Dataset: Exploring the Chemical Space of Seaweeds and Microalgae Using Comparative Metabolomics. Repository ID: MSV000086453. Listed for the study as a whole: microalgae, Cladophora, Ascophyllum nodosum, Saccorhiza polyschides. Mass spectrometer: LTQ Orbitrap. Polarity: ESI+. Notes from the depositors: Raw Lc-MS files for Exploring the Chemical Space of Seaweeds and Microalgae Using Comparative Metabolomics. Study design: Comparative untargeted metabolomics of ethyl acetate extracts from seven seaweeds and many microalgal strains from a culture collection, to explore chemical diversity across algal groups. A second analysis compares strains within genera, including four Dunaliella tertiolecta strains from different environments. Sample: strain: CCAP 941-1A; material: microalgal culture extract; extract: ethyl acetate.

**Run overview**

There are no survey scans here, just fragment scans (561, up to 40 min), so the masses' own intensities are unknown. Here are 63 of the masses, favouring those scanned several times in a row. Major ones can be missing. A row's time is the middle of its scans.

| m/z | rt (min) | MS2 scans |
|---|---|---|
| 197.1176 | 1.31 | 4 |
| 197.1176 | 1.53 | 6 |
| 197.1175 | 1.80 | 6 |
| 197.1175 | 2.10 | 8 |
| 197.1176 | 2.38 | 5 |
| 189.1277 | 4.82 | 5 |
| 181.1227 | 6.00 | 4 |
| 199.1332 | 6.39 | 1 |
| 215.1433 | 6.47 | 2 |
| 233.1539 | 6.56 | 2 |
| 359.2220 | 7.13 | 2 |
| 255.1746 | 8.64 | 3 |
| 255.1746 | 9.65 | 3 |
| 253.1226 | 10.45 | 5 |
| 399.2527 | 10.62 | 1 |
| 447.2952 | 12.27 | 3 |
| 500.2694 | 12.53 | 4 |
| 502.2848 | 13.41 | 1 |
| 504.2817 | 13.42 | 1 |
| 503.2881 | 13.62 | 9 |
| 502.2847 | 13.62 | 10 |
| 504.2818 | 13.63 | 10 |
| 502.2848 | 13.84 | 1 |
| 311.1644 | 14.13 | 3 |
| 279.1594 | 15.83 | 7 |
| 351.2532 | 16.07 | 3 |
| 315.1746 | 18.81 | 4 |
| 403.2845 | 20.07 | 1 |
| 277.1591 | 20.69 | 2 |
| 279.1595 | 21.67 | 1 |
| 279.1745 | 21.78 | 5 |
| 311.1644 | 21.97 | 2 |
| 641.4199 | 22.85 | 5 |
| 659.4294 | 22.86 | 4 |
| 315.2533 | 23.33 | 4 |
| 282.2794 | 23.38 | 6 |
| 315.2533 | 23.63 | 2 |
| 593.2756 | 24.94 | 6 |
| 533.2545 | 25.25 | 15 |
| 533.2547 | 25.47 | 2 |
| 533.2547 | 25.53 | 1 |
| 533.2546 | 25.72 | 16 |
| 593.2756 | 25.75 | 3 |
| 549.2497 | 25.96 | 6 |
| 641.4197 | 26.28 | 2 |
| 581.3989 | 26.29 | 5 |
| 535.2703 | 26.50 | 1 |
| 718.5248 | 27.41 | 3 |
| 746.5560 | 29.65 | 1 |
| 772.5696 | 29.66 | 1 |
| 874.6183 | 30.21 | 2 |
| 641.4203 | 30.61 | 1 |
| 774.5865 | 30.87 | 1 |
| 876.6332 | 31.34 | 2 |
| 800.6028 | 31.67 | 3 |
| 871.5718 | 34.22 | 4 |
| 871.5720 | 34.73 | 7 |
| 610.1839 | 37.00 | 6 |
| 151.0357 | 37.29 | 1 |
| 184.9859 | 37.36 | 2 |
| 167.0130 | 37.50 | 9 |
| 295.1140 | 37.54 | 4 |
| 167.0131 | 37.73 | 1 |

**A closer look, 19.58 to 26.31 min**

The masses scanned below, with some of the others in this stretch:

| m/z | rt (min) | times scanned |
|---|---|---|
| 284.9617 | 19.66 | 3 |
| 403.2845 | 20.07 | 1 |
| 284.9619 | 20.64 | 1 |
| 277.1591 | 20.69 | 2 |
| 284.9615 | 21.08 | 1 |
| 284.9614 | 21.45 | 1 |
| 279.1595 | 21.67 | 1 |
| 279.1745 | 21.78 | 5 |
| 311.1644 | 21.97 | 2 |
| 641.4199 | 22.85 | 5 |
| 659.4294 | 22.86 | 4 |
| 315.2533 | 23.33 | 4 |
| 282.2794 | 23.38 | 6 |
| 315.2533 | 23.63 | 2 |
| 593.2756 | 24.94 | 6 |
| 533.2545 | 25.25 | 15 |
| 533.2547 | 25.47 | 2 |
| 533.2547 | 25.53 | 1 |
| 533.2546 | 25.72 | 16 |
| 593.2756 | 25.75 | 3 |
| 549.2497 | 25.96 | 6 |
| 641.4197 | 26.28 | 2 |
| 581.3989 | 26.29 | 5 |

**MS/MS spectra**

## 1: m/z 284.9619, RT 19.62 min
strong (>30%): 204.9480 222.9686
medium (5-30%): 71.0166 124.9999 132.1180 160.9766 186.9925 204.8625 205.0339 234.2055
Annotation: Tentatively Tris(2-chloroethyl) phosphate, O=P(OCCCl)(OCCCl)OCCCl (C6H12Cl3O4P, [M+H]+). Confidence 0.52. Likely class: Organic phosphoric acids and derivatives. A better scan would help confirm this.
Chance of each structure for C6H12Cl3O4P [M+H]+: Tris(2-chloroethyl) phosphate, O=P(OCCCl)(OCCCl)OCCCl, p=0.52 | not listed, p=0.48

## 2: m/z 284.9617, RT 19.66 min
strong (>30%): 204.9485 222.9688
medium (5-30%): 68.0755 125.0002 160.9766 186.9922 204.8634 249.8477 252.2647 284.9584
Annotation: Tentatively Tris(2-chloroethyl) phosphate, O=P(OCCCl)(OCCCl)OCCCl (C6H12Cl3O4P, [M+H]+). Confidence 0.56.
Chance of each structure for C6H12Cl3O4P [M+H]+: Tris(2-chloroethyl) phosphate, O=P(OCCCl)(OCCCl)OCCCl, p=0.56 | not listed, p=0.44

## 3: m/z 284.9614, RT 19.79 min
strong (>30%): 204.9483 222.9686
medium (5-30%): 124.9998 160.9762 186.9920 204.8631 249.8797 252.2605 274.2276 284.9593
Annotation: Likely Tris(2-chloroethyl) phosphate, O=P(OCCCl)(OCCCl)OCCCl (C6H12Cl3O4P, [M+H]+). A better scan would help confirm this. Confidence 0.89.
Chance of each structure for C6H12Cl3O4P [M+H]+: Tris(2-chloroethyl) phosphate, O=P(OCCCl)(OCCCl)OCCCl, p=0.89 | not listed, p=0.11

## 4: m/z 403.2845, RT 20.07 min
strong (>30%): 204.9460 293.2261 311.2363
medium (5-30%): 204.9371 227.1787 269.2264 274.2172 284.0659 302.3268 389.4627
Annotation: Ion C25H39O4+, likely [M+H]+ of C25H38O4; structure open. Confidence 0.79.
Chance of each structure for C25H38O4 [M+H]+: CCC(=O)OC1CCC2C3CCC45CC6(O)CC(CC(C6)C4(C)C3CCC12C)O5, p=0.10 | not listed, p=0.90
Peak assignments: 227.1787 C17H23+ loss of C8H16O4 | 269.2264 C20H29+ loss of C5H10O4 | 293.2261 C22H29+ | 311.2363 C22H31O+ loss of C3H8O3

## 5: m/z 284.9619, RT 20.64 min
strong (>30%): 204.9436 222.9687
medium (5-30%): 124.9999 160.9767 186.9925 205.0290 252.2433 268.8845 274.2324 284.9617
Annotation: Tentatively Tris(2-chloroethyl) phosphate, O=P(OCCCl)(OCCCl)OCCCl (C6H12Cl3O4P, [M+H]+). Confidence 0.56.
Chance of each structure for C6H12Cl3O4P [M+H]+: Tris(2-chloroethyl) phosphate, O=P(OCCCl)(OCCCl)OCCCl, p=0.56 | not listed, p=0.44

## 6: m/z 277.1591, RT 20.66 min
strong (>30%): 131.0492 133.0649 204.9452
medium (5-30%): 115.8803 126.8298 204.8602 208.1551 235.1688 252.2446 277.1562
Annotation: Best ion formula, uncertain: C20H21O+. A better scan would help confirm this. Confidence 0.68.
Peak assignments: 131.0492 C9H7O+ loss of C11H14 | 133.0649 C9H9O+ loss of C11H12 | 277.1562 precursor

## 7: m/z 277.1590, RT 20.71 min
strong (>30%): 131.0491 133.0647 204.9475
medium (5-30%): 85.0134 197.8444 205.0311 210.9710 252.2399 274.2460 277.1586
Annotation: Best ion formula, uncertain: C20H21O+. A better scan would help confirm this. Confidence 0.71.
Peak assignments: 131.0491 C9H7O+ loss of C11H14 | 133.0647 C9H9O+ loss of C11H12 | 277.1586 precursor

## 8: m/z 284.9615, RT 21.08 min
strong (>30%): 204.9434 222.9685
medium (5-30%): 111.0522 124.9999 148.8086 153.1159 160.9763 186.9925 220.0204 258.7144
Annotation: Likely Tris(2-chloroethyl) phosphate, O=P(OCCCl)(OCCCl)OCCCl (C6H12Cl3O4P, [M+H]+). Confidence 0.84.
Chance of each structure for C6H12Cl3O4P [M+H]+: Tris(2-chloroethyl) phosphate, O=P(OCCCl)(OCCCl)OCCCl, p=0.84 | not listed, p=0.16

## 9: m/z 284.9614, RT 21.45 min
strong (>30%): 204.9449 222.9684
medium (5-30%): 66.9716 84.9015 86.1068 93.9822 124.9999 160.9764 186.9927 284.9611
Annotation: Tentatively Tris(2-chloroethyl) phosphate, O=P(OCCCl)(OCCCl)OCCCl or a related isomer (C6H12Cl3O4P, [M+H]+). Confidence 0.68.
Chance of each structure for C6H12Cl3O4P [M+H]+: Tris(2-chloroethyl) phosphate, O=P(OCCCl)(OCCCl)OCCCl, p=0.37 | 2-[bis(2-chloroethoxy)phosphoryl]ethyl hypochlorite, O=P(CCOCl)(OCCCl)OCCCl, p=0.03 | not listed, p=0.60

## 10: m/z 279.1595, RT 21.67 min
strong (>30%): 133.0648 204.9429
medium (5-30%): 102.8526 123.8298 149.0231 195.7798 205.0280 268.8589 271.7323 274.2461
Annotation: Ion C16H23O4+, likely [M+H]+ of C16H22O4; structure open. Confidence 0.85.
Peak assignments: 133.0648 C9H9O+ loss of C7H14O3 | 149.0231 C8H5O3+ loss of C8H18O

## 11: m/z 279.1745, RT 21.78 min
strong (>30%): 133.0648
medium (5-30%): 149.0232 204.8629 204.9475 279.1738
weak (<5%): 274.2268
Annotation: Ranked ion formulas (unconfirmed): C20H23O+ 0.64.

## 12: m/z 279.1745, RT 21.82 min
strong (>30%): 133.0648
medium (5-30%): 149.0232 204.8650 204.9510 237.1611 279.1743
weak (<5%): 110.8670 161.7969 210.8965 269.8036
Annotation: The ion is C20H23O+. A better scan would help confirm this. Confidence 0.97.
Peak assignments: 133.0648 C9H9O+ loss of C11H14 | 279.1743 precursor

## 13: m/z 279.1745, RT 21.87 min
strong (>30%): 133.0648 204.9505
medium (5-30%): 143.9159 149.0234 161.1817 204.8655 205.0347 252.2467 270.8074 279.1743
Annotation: The ion is C20H23O+. A better scan would help confirm this. Confidence 0.97.
Peak assignments: 133.0648 C9H9O+ loss of C11H14 | 279.1743 precursor

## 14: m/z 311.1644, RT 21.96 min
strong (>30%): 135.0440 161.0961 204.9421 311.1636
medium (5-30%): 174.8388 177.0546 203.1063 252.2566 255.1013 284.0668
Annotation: Tentatively Avobenzone, COc1ccc(C(=O)CC(=O)c2ccc(C(C)(C)C)cc2)cc1 (C20H22O3, [M+H]+). A better scan would help confirm this. Confidence 0.57.
Chance of each structure for C20H22O3 [M+H]+: Avobenzone, COc1ccc(C(=O)CC(=O)c2ccc(C(C)(C)C)cc2)cc1, p=0.57 | COc1ccc(C(O)=CC(=O)c2ccc(C(C)(C)C)cc2)cc1, p=0.03 | not listed, p=0.40
Peak assignments: 135.0440 C8H7O2+ loss of C12H16O | 161.0961 C11H13O+ loss of C9H10O2 | 177.0546 C10H9O3+ loss of C10H14 | 203.1063 C13H15O2+ loss of C7H8O | 255.1013 C16H15O3+ loss of C4H8 | 311.1636 precursor

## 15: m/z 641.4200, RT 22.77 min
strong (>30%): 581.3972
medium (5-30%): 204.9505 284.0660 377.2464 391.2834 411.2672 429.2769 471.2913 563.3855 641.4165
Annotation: Best ion formula, uncertain: C42H57O5+. Confidence 0.69.
Peak assignments: 377.2464 C26H33O2+ | 391.2834 C24H39O4+ | 411.2672 C30H35O+ | 581.3972 C40H53O3+ loss of C2H4O2 | 641.4165 precursor

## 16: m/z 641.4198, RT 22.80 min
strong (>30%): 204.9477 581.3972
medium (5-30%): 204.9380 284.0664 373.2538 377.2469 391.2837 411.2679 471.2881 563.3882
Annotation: Tentatively Fucoxanthin, CC(=O)OC1CC(C)(C)C(=C=CC(C)=CC=CC(C)=CC=CC=C(C)C=CC=C(C)C(=O)CC23OC2(C)CC(O)CC3(C)C)C(C)(O)C1 or a related isomer (C42H58O6, [M+H-H2O]+). Confidence 0.53.
Chance of each structure for C42H58O6 [M+H-H2O]+: Fucoxanthin, CC(=O)OC1CC(C)(C)C(=C=CC(C)=CC=CC(C)=CC=CC=C(C)C=CC=C(C)C(=O)CC23OC2(C)CC(O)CC3(C)C)C(C)(O)C1, p=0.25 | not listed, p=0.75
Peak assignments: 377.2469 C26H33O2+ | 391.2837 C24H39O4+ | 411.2679 C30H35O+ | 471.2881 C32H39O3+ loss of C10H18O2 | 563.3882 C40H51O2+ loss of C2H6O3 | 581.3972 C40H53O3+ loss of C2H4O2

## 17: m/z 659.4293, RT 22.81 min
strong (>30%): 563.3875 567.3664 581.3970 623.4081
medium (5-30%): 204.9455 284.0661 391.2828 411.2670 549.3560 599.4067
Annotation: Comes out with scan 16, and the two masses fit one molecule, C42H58O6, as [M+H-H2O]+ there and [M+H]+ here. The ion is then C42H59O6+.
Peak assignments: 549.3560 C35H49O5+ loss of C7H10O | 563.3875 C40H51O2+ | 567.3664 C35H51O6+ loss of C7H8 | 623.4081 C42H55O4+ loss of 2 H2O

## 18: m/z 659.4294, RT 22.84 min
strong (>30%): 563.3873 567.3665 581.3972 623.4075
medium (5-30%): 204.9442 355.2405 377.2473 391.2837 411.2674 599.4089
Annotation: Elutes with scan 16, and the two masses fit one molecule, C42H58O6, as [M+H-H2O]+ there and [M+H]+ here. Tentatively Fucoxanthin, CC(=O)OC1CC(C)(C)C(=C=CC(C)=CC=CC(C)=CC=CC=C(C)C=CC=C(C)C(=O)CC23OC2(C)CC(O)CC3(C)C)C(C)(O)C1 (C42H58O6, [M+H]+). Confidence 0.69.
Chance of each structure for C42H58O6 [M+H]+: Fucoxanthin, CC(=O)OC1CC(C)(C)C(=C=CC(C)=CC=CC(C)=CC=CC=C(C)C=CC=C(C)C(=O)CC23OC2(C)CC(O)CC3(C)C)C(C)(O)C1, p=0.69 | not listed, p=0.31
Peak assignments: 377.2473 C26H33O2+ | 391.2837 C24H39O4+ | 411.2674 C30H35O+ | 563.3873 C40H51O2+ | 567.3665 C35H51O6+ loss of C7H8 | 581.3972 C40H53O3+ loss of C2H6O3 | 599.4089 C40H55O4+ loss of C2H4O2

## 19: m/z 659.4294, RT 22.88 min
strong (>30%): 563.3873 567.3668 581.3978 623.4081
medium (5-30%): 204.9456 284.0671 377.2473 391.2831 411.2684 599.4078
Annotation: Elutes with scan 16, and the two masses fit one molecule, C42H58O6, as [M+H-H2O]+ there and [M+H]+ here. Tentatively Fucoxanthin, CC(=O)OC1CC(C)(C)C(=C=CC(C)=CC=CC(C)=CC=CC=C(C)C=CC=C(C)C(=O)CC23OC2(C)CC(O)CC3(C)C)C(C)(O)C1 (C42H58O6, [M+H]+). Confidence 0.68.
Chance of each structure for C42H58O6 [M+H]+: Fucoxanthin, CC(=O)OC1CC(C)(C)C(=C=CC(C)=CC=CC(C)=CC=CC=C(C)C=CC=C(C)C(=O)CC23OC2(C)CC(O)CC3(C)C)C(C)(O)C1, p=0.68 | not listed, p=0.32
Peak assignments: 377.2473 C26H33O2+ | 391.2831 C24H39O4+ | 411.2684 C30H35O+ | 563.3873 C40H51O2+ | 567.3668 C35H51O6+ loss of C7H8 | 581.3978 C40H53O3+ loss of C2H6O3 | 599.4078 C40H55O4+ loss of C2H4O2 | 623.4081 C42H55O4+ loss of 2 H2O

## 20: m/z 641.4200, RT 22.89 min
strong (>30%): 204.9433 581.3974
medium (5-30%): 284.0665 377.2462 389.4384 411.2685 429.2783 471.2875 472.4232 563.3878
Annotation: Best ion formula, uncertain: C42H57O5+. Confidence 0.55.
Peak assignments: 411.2685 C30H35O+ | 429.2783 C30H37O2+ | 563.3878 C40H51O2+ loss of C2H6O3 | 581.3974 C40H53O3+ loss of C2H4O2

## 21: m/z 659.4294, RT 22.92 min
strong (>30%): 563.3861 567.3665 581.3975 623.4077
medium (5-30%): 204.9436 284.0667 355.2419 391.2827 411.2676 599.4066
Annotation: Comes out with scan 16, and together they fit one molecule, C42H58O6, as [M+H-H2O]+ there and [M+H]+ here. Tentatively Fucoxanthin, CC(=O)OC1CC(C)(C)C(=C=CC(C)=CC=CC(C)=CC=CC=C(C)C=CC=C(C)C(=O)CC23OC2(C)CC(O)CC3(C)C)C(C)(O)C1 (C42H58O6, [M+H]+). Confidence 0.68.
Chance of each structure for C42H58O6 [M+H]+: Fucoxanthin, CC(=O)OC1CC(C)(C)C(=C=CC(C)=CC=CC(C)=CC=CC=C(C)C=CC=C(C)C(=O)CC23OC2(C)CC(O)CC3(C)C)C(C)(O)C1, p=0.68 | not listed, p=0.32
Peak assignments: 355.2419 C27H31+ | 411.2676 C30H35O+ | 567.3665 C35H51O6+ loss of C7H8 | 581.3975 C40H53O3+ loss of C2H6O3 | 623.4077 C42H55O4+ loss of 2 H2O

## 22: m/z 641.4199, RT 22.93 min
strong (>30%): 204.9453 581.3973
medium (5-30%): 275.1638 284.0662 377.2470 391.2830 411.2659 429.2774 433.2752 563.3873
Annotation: The ion is C42H57O5+. Confidence 0.96.
Chance of each structure for C42H58O6 [M+H-H2O]+: Fucoxanthin, CC(=O)OC1CC(C)(C)C(=C=CC(C)=CC=CC(C)=CC=CC=C(C)C=CC=C(C)C(=O)CC23OC2(C)CC(O)CC3(C)C)C(C)(O)C1, p=0.29 | not listed, p=0.71
Peak assignments: 275.1638 C17H23O3+ | 377.2470 C26H33O2+ | 563.3873 C40H51O2+ loss of C2H6O3 | 581.3973 C40H53O3+ loss of C2H4O2

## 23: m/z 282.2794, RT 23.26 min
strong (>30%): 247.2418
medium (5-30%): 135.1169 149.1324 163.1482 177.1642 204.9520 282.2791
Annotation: The ion is C18H36NO+. A better scan would help confirm this. Confidence 0.93.
Peak assignments: 135.1169 C10H15+ | 149.1324 C11H17+ | 247.2418 C18H31+ loss of H2O + NH3 | 282.2791 precursor

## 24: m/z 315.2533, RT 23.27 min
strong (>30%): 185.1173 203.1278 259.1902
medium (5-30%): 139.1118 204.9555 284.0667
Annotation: Formula C18H34O4, ion [M+H]+. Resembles Dibutyl sebacate (CCCCOC(=O)CCCCCCCCC(=O)OCCCC) but not peak for peak; possibly an isomer.
Peak assignments: 139.1118 C9H15O+ loss of C9H20O3 | 185.1173 C10H17O3+ loss of C8H18O | 203.1278 C10H19O4+ loss of C8H16 | 259.1902 C14H27O4+ loss of C4H8

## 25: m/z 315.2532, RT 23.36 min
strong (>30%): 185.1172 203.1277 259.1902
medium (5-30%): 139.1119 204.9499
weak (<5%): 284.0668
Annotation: [M+H]+, C18H34O4, CCCCOC(=O)CCCCCCCCC(=O)OCCCC, Dibutyl sebacate [level 2].
Peak assignments: 139.1119 C9H15O+ loss of C9H20O3 | 185.1172 C10H17O3+ loss of C8H18O | 203.1277 C10H19O4+ loss of C8H16 | 259.1902 C14H27O4+ (*OC(=O)CCCCCCCCC(=O)OCCCC)

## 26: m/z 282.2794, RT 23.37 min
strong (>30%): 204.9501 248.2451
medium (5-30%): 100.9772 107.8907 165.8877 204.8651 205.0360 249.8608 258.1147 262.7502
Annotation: The ion is C18H36NO+. A better scan would help confirm this. Much of the strong signal is not assigned to this ion.

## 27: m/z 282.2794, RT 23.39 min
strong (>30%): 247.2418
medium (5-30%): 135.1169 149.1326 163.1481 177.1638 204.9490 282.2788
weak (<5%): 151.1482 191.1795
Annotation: The ion is C18H36NO+. Confidence 1.00. Likely class: Fatty Acyls.
Peak assignments: 135.1169 C10H15+ | 149.1326 C11H17+ | 151.1482 C11H19+ loss of C7H17NO | 247.2418 C18H31+ loss of H2O + NH3 | 282.2788 precursor

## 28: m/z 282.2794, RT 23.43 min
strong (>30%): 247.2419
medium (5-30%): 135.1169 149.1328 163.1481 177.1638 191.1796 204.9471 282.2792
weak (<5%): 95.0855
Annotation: The ion is C18H36NO+. Confidence 1.00.
Peak assignments: 95.0855 C7H11+ loss of C11H25NO | 135.1169 C10H15+ | 149.1328 C11H17+ | 247.2419 C18H31+ loss of H2O + NH3 | 282.2792 precursor

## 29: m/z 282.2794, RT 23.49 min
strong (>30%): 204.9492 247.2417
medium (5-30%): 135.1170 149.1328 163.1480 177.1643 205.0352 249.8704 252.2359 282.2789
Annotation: The ion is C18H36NO+. Confidence 0.93.
Peak assignments: 135.1170 C10H15+ | 149.1328 C11H17+ | 247.2417 C18H31+ loss of H2O + NH3 | 282.2789 precursor

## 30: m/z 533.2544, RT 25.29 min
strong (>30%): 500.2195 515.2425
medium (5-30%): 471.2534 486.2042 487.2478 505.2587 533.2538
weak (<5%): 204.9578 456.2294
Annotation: Ion C33H33N4O3+, likely [M+H]+ of C33H32N4O3; structure open. A better scan would help confirm this. Confidence 0.75.
Peak assignments: 456.2294 C28H30N3O3+ loss of C5H3N | 471.2534 C32H31N4+ loss of CH2O3 | 486.2042 C31H26N4O2+• | 487.2478 C32H31N4O+ loss of CH2O2 | 500.2195 C32H28N4O2+• | 505.2587 C32H33N4O2+ loss of CO | 533.2538 precursor

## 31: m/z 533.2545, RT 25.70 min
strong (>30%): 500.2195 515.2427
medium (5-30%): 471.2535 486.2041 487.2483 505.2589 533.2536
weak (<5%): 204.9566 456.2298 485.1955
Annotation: Ion C33H33N4O3+, likely [M+H]+ of C33H32N4O3; structure open. Confidence 0.79.
Peak assignments: 471.2535 C32H31N4+ loss of CH2O3 | 486.2041 C31H26N4O2+• | 487.2483 C32H31N4O+ loss of CH2O2 | 500.2195 C32H28N4O2+• | 505.2589 C32H33N4O2+ loss of CO | 515.2427 C33H31N4O2+ loss of H2O | 533.2536 precursor

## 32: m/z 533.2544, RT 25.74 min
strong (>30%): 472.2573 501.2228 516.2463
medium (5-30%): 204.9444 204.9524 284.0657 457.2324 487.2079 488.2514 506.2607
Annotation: Best ion formula, uncertain: C33H33N4O3+. A better scan would help confirm this. Much of the strong signal is not assigned to this ion.

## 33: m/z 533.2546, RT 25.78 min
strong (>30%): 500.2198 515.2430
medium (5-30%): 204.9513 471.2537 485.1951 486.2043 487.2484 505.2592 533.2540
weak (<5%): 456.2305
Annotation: Ion C33H33N4O3+, likely [M+H]+ of C33H32N4O3; structure open. Confidence 0.79.
Peak assignments: 471.2537 C32H31N4+ loss of CH2O3 | 486.2043 C31H26N4O2+• | 487.2484 C32H31N4O+ loss of CH2O2 | 500.2198 C32H28N4O2+• | 505.2592 C32H33N4O2+ loss of CO | 515.2430 C33H31N4O2+ loss of H2O | 533.2540 precursor

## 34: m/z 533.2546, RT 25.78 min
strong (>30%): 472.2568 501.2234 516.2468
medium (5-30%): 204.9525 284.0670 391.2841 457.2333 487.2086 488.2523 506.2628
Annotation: Best ion formula, uncertain: C33H33N4O3+. A better scan would help confirm this. Much of the strong signal is not assigned to this ion.

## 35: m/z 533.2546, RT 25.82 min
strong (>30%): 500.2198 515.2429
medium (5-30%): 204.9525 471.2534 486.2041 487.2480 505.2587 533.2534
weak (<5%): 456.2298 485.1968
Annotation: Ion C33H33N4O3+, likely [M+H]+ of C33H32N4O3; structure open. A better scan would help confirm this. Confidence 0.75.
Peak assignments: 471.2534 C32H31N4+ loss of CH2O3 | 485.1968 C31H25N4O2+ | 486.2041 C31H26N4O2+• | 487.2480 C32H31N4O+ loss of CH2O2 | 500.2198 C32H28N4O2+• | 505.2587 C32H33N4O2+ loss of CO | 515.2429 C33H31N4O2+ loss of H2O | 533.2534 precursor

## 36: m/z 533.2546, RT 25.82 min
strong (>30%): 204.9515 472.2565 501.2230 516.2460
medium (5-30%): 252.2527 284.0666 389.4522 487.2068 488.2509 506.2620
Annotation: Best ion formula, uncertain: C33H33N4O3+. A better scan would help confirm this. Much of the strong signal is not assigned to this ion.

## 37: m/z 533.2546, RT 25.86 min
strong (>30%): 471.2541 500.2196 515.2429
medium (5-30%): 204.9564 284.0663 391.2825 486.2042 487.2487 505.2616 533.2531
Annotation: Ion C33H33N4O3+, likely [M+H]+ of C33H32N4O3; structure open. A better scan would help confirm this. Confidence 0.75.
Peak assignments: 471.2541 C32H31N4+ loss of CH2O3 | 486.2042 C31H26N4O2+• | 487.2487 C32H31N4O+ loss of CH2O2 | 500.2196 C32H28N4O2+• | 515.2429 C33H31N4O2+ loss of H2O | 533.2531 precursor

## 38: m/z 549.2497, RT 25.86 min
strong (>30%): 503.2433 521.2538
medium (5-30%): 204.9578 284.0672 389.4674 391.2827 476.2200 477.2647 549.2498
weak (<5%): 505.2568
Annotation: Mass differences fit CO to 521.2538, CH2O2 to 503.2433.

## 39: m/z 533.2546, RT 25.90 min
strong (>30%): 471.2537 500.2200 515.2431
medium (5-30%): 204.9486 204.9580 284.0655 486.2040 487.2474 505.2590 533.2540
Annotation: Ion C33H33N4O3+, likely [M+H]+ of C33H32N4O3; structure open. A better scan would help confirm this. Confidence 0.75.
Peak assignments: 471.2537 C32H31N4+ loss of CH2O3 | 486.2040 C31H26N4O2+• | 500.2200 C32H28N4O2+• | 505.2590 C32H33N4O2+ loss of CO | 515.2431 C33H31N4O2+ loss of H2O | 533.2540 precursor

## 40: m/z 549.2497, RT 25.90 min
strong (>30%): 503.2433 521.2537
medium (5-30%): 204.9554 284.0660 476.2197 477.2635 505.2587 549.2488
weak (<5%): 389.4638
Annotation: Mass differences fit CO to 521.2537, CO2 to 505.2587, CH2O2 to 503.2433.

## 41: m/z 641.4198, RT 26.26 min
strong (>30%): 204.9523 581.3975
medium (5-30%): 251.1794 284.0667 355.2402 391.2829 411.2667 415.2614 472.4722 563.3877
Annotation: The ion is C42H57O5+. A better scan would help confirm this.

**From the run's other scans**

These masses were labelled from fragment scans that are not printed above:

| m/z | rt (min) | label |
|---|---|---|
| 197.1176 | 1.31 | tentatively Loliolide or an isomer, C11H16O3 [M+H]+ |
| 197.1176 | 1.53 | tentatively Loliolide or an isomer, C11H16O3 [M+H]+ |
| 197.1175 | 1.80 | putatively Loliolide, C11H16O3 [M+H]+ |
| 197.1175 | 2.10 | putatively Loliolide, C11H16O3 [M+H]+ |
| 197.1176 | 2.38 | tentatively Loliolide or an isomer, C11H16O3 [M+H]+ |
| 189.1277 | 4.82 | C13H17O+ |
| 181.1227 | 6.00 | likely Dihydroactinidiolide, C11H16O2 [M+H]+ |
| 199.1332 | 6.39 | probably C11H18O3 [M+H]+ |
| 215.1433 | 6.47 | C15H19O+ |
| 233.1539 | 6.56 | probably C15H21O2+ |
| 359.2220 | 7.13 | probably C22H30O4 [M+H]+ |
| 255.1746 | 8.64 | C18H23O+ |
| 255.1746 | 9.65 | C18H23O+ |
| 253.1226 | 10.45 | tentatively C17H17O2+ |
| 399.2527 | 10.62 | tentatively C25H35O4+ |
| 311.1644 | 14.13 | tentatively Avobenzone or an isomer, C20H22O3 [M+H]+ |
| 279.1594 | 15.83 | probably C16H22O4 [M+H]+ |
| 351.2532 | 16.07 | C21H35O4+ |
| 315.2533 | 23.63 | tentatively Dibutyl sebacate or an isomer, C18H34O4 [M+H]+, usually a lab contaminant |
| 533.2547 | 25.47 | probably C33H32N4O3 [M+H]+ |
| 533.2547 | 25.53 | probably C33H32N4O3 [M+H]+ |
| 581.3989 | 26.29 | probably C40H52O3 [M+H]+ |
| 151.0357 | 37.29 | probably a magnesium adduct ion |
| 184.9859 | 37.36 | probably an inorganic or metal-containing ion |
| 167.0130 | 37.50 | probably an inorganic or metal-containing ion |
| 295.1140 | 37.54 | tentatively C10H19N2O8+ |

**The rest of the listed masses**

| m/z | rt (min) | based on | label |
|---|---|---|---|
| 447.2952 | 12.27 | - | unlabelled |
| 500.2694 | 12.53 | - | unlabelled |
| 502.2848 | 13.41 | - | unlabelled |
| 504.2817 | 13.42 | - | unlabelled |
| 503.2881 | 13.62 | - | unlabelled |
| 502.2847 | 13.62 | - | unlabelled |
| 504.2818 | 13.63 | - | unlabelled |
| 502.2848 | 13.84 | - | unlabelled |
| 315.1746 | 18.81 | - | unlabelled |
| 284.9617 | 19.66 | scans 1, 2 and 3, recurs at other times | likely Tris(2-chloroethyl) phosphate, C6H12Cl3O4P [M+H]+, usually a lab contaminant (perhaps background, or a peak's tail) |
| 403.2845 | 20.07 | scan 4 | probably C25H38O4 [M+H]+ |
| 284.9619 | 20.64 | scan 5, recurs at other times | tentatively Tris(2-chloroethyl) phosphate, C6H12Cl3O4P [M+H]+, usually a lab contaminant (perhaps background, or a peak's tail) |
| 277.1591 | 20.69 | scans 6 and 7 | tentatively C20H21O+ |
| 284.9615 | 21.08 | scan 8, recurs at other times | likely Tris(2-chloroethyl) phosphate, C6H12Cl3O4P [M+H]+, usually a lab contaminant (perhaps background, or a peak's tail) |
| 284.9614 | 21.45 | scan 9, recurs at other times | tentatively Tris(2-chloroethyl) phosphate or an isomer, C6H12Cl3O4P [M+H]+, usually a lab contaminant (perhaps background, or a peak's tail) |
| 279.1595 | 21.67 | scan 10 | probably C16H22O4 [M+H]+ |
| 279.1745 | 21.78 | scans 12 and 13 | probably C20H23O+ |
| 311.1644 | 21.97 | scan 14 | tentatively Avobenzone, C20H22O3 [M+H]+ |
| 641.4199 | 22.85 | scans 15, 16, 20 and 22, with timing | probably [M+H-H2O]+ of the molecule that gives 659.4294 (tentatively Fucoxanthin) |
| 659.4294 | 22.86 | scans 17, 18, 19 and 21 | tentatively Fucoxanthin, C42H58O6 [M+H]+ |
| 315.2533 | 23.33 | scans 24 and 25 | putatively Dibutyl sebacate, C18H34O4 [M+H]+, usually a lab contaminant |
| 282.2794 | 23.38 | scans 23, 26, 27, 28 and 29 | probably C18H36NO+ |
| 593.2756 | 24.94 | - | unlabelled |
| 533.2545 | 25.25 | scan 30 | probably C33H32N4O3 [M+H]+ |
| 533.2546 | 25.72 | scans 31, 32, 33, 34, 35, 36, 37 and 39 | probably C33H32N4O3 [M+H]+ |
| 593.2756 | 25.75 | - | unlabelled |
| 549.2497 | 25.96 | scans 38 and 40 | unlabelled |
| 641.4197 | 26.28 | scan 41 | probably C42H57O5+ |
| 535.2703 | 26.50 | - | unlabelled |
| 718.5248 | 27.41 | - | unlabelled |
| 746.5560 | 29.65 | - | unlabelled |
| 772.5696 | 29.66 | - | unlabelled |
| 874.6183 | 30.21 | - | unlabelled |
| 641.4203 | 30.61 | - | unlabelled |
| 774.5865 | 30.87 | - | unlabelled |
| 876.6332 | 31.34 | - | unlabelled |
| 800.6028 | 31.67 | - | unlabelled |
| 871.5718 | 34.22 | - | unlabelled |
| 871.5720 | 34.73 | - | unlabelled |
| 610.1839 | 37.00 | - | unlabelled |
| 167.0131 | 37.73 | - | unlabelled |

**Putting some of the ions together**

- At 22.86 min, 2 masses probably come from one molecule, tentatively Fucoxanthin (C42H58O6): 659.4294 [M+H]+ and 641.4199 [M+H-H2O]+.